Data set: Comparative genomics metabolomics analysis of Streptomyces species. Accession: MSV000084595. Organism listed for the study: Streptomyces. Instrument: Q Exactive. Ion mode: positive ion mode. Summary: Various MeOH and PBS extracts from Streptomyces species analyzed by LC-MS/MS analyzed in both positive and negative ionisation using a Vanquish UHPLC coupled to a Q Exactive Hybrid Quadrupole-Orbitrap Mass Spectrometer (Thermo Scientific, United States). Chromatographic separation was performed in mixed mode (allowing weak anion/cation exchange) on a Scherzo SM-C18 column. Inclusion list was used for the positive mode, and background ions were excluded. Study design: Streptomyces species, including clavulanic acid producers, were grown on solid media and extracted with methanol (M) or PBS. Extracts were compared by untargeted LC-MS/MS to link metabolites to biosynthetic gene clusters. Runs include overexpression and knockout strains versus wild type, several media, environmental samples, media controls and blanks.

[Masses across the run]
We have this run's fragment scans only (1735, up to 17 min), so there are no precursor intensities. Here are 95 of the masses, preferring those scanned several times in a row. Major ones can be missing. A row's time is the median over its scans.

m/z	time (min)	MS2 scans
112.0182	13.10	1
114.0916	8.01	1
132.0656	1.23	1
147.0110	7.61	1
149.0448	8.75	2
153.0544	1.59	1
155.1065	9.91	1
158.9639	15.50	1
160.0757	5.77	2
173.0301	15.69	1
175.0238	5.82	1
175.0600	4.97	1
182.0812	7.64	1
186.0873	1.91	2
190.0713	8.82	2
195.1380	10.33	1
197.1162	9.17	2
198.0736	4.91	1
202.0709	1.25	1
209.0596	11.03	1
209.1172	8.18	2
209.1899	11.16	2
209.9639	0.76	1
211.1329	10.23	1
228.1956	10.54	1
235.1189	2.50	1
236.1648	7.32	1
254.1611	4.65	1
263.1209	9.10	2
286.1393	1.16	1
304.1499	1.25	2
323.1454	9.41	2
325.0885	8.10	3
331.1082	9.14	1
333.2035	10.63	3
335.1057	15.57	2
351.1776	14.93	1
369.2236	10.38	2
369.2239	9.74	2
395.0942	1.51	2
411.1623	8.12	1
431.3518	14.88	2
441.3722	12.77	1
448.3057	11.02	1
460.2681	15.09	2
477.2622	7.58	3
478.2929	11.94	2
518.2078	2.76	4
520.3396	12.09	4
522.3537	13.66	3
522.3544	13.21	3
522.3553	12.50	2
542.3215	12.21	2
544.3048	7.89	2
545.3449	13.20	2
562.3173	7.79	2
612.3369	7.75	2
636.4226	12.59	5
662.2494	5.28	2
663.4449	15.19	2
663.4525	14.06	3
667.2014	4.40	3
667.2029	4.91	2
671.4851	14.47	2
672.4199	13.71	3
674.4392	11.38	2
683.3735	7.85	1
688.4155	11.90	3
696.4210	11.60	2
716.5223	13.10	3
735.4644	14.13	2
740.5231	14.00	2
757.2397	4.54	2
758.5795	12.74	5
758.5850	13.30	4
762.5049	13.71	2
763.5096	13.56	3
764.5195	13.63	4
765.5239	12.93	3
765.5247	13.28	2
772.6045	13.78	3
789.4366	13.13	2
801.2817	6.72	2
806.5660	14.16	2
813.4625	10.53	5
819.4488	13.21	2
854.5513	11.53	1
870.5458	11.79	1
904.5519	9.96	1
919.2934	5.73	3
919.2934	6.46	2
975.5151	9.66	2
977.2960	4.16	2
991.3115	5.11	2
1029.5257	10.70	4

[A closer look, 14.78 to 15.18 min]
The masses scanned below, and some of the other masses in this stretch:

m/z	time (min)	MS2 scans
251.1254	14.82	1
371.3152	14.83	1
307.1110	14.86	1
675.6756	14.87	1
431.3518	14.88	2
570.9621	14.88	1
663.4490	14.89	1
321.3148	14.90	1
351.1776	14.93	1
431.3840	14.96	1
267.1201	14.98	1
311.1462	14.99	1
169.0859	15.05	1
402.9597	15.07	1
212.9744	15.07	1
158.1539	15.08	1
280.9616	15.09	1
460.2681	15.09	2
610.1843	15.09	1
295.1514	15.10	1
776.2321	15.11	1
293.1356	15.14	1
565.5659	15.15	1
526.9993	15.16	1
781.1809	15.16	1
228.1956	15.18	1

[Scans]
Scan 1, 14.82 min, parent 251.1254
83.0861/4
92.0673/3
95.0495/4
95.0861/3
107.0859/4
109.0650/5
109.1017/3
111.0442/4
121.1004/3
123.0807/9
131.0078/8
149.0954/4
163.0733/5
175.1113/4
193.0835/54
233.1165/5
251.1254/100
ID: The ion is C12H20NaO4+. (p = 0.96)

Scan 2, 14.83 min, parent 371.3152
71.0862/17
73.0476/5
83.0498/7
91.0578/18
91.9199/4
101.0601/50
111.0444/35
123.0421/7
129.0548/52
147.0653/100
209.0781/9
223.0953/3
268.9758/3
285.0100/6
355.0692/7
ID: Tentatively Di(2-ethylhexyl) adipate, CCCCC(CC)COC(=O)CCCCC(=O)OCC(CC)CCCC (C22H42O4, [M+H]+). (p = 0.64). Likely class: Fatty Acyls.
Possible structures for C22H42O4 [M+H]+ (probability): Di(2-ethylhexyl) adipate, CCCCC(CC)COC(=O)CCCCC(=O)OCC(CC)CCCC: 0.64; Dioctyl adipate, CCCCCCCCOC(=O)CCCCC(=O)OCCCCCCCC: 0.08; other: 0.28

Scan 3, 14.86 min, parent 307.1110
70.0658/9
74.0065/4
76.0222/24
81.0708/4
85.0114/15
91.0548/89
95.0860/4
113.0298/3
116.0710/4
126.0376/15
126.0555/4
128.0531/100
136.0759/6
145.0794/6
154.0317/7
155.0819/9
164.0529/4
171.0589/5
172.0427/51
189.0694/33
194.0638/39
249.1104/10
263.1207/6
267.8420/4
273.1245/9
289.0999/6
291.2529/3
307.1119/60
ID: Likely formula C15H18N2O3S ([M+H]+, ion C15H19N2O3S+). (p = 0.76).
Possible structures for C15H18N2O3S [M+H]+ (probability): CC1=C(C(=O)O)NC(CNC(=O)Cc2ccccc2)SC1 (in silico): 0.08; CC1(C)SC(CNC(=O)Cc2ccccc2)N=C1C(=O)O (in silico): 0.03; other: 0.89

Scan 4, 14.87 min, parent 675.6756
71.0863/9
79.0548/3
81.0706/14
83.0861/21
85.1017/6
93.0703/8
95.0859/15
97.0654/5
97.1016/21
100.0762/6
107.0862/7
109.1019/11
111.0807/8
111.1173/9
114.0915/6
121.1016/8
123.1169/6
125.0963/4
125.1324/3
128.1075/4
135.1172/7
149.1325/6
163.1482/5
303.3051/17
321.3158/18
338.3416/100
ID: The ion is C44H87N2O2+. (p = 0.99) Likely class: Fatty Acyls.

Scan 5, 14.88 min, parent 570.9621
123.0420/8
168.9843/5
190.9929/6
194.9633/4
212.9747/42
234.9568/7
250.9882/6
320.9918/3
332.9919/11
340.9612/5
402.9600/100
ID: Likely inorganic or metal-containing ion. (p = 0.80)

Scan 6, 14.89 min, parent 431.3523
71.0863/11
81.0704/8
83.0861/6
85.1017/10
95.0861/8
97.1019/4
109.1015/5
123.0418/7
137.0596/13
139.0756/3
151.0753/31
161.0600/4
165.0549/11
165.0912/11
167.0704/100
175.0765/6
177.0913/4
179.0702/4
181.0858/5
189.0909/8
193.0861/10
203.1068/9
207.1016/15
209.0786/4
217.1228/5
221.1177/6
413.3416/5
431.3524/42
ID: Likely formula C28H46O3 ([M+H]+, ion C28H47O3+). (p = 0.75).
Possible structures for C28H46O3 [M+H]+ (probability): CC(=CCC1=C(O)C(C)=C(C)C(=O)C1=O)CCCC(C)CCCC(C)CCCC(C)C: 0.25; CC1=C(C)C2=C(CCC(C)(CCCC(C)CCCC(C)CCCC(C)C)O2)C(=O)C1=O: 0.19; 2-hexadecyl-2,7,8-trimethyl-3,4-dihydrochromene-5,6-dione, CCCCCCCCCCCCCCCCC1(C)CCC2=C(O1)C(C)=C(C)C(=O)C2=O: 0.03; other: 0.53

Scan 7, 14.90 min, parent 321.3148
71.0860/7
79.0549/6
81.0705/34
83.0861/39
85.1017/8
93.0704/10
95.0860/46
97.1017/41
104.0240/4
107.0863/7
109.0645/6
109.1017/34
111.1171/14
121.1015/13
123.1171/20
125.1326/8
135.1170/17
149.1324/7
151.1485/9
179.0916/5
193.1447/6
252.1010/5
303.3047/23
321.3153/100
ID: The ion is C22H41O+. (p = 1.00) Likely class: Fatty Acyls. Possibly formed in the source.

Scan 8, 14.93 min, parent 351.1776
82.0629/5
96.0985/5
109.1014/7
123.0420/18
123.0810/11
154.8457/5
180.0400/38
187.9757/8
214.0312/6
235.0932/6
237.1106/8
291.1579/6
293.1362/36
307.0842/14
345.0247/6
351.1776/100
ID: Precursor loses C2H4O2 to 291.1579. Best ion formula, uncertain: C17H28NaO6+. (p = 0.80)

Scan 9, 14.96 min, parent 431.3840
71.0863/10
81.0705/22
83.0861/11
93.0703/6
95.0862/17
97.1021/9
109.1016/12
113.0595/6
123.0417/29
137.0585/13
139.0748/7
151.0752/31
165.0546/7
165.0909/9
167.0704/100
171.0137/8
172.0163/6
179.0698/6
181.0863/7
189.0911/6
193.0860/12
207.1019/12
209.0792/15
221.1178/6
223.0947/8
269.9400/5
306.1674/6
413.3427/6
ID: By mass alone: 109.1016 C8H13+, 95.0862 C7H11+, 93.0703 C7H9+, 83.0861 C6H11+, 81.0705 C6H9+. No formula scored well. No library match.

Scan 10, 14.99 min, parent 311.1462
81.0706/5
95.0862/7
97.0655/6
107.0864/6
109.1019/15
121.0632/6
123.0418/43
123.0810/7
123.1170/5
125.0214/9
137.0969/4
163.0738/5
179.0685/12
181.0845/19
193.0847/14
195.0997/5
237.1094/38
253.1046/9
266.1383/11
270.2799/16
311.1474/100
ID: Likely formula C14H24O6 ([M+Na]+, ion C14H24NaO6+). (p = 0.82)

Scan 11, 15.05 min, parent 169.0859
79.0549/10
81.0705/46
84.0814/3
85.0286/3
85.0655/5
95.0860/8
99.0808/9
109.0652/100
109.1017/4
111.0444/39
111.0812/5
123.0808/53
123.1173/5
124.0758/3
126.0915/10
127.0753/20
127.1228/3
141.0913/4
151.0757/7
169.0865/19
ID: Likely formula C9H12O3 ([M+H]+, ion C9H13O3+). (p = 0.95).
Possible structures for C9H12O3 [M+H]+ (probability): 3-methyl-2-(3-oxobutyl)-2H-furan-5-one, CC(=O)CCC1OC(=O)C=C1C: 0.40; 3,5-dimethyl-5-(2-oxopropyl)furan-2-one, CC(=O)CC1(C)C=C(C)C(=O)O1: 0.10; CC(=O)CCC1=C(C)COC1=O (in silico): 0.05; other: 0.45

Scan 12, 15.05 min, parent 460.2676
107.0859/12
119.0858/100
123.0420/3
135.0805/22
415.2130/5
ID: By mass alone: 135.0805 C9H11O+, 119.0858 C9H11+, 107.0859 C8H11+. Candidate ion formulas, none certain: C26H38NO6+ 0.15. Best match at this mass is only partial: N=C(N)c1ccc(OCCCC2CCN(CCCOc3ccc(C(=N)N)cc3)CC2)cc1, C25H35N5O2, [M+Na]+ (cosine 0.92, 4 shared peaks).

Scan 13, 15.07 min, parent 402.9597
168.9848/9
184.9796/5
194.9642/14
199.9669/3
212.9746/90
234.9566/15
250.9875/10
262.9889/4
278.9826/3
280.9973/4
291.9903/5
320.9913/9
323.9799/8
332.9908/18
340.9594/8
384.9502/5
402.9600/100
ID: Likely inorganic or metal-containing ion. (p = 0.80)

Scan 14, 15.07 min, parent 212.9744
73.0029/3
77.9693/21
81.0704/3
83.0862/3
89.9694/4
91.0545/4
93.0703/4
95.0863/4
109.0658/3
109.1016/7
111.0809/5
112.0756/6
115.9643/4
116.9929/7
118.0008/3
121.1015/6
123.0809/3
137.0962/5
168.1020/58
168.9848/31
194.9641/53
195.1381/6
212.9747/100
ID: Precursor loses H2O to 194.9641, CO2 to 168.9848. No formula scored well. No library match.

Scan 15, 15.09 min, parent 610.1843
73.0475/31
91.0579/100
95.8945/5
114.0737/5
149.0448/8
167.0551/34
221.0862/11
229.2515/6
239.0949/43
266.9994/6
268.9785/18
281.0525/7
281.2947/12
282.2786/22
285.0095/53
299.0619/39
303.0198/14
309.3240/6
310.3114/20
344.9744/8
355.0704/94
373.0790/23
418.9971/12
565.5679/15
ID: Likely siloxane background ion. (p = 0.95)

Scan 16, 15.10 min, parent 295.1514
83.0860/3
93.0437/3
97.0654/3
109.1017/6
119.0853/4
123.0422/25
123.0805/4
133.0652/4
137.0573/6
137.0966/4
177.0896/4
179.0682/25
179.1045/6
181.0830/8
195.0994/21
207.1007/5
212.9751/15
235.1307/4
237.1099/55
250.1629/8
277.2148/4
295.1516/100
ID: Likely formula C14H24O5 ([M+Na]+, ion C14H24NaO5+). (p = 0.75)

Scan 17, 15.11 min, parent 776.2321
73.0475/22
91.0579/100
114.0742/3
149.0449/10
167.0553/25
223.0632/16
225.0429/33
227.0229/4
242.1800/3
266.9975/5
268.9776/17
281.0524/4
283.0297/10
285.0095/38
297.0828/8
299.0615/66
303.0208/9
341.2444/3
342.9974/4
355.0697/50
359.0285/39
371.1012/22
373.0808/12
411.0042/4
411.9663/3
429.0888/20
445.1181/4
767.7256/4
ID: Likely siloxane background ion. (p = 0.95)

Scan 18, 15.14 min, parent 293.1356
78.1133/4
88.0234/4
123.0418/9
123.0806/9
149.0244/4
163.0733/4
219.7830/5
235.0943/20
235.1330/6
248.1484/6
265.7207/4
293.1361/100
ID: Best ion formula, uncertain: C14H22NaO5+. (p = 0.71).
Possible structures for C14H22O5 [M+Na]+ (probability): 2-[2-[2-(2-phenoxyethoxy)ethoxy]ethoxy]ethanol, OCCOCCOCCOCCOc1ccccc1: 0.11; other: 0.89

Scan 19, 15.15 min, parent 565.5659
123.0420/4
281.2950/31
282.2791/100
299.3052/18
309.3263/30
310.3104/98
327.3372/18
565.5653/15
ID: [M+H]+ of C36H72N2O2; probably N-[2-(hexadecanoylamino)ethyl]octadecanamide, CCCCCCCCCCCCCCCCCC(=O)NCCNC(=O)CCCCCCCCCCCCCCC or a near isomer.

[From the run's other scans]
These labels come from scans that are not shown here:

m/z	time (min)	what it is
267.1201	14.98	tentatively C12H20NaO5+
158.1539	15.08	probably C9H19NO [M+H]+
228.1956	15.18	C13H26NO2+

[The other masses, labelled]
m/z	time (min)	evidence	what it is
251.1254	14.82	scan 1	C12H20NaO4+
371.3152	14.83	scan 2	tentatively Di(2-ethylhexyl) adipate, C22H42O4 [M+H]+, usually a lab contaminant
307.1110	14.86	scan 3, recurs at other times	probably C15H18N2O3S [M+H]+ (perhaps background, or a peak's tail)
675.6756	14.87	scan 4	C44H87N2O2+
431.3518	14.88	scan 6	probably C28H46O3 [M+H]+
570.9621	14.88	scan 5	probably an inorganic or metal-containing ion
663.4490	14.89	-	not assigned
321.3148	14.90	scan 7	C22H41O+
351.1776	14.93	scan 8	tentatively C17H28NaO6+
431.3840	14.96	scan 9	not assigned
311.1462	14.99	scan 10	probably C14H24O6 [M+Na]+
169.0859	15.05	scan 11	probably C9H12O3 [M+H]+
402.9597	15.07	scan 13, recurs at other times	probably an inorganic or metal-containing ion (perhaps background, or a peak's tail)
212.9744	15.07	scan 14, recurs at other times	not assigned (perhaps background, or a peak's tail)
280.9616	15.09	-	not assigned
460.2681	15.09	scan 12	not assigned
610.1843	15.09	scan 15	probably a siloxane background ion
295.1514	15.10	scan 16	probably C14H24O5 [M+Na]+
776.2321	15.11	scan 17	probably a siloxane background ion
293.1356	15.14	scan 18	tentatively C14H22NaO5+
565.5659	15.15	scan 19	likely N-[2-(hexadecanoylamino)ethyl]octadecanamide or an isomer, C36H72N2O2 [M+H]+, usually a lab contaminant
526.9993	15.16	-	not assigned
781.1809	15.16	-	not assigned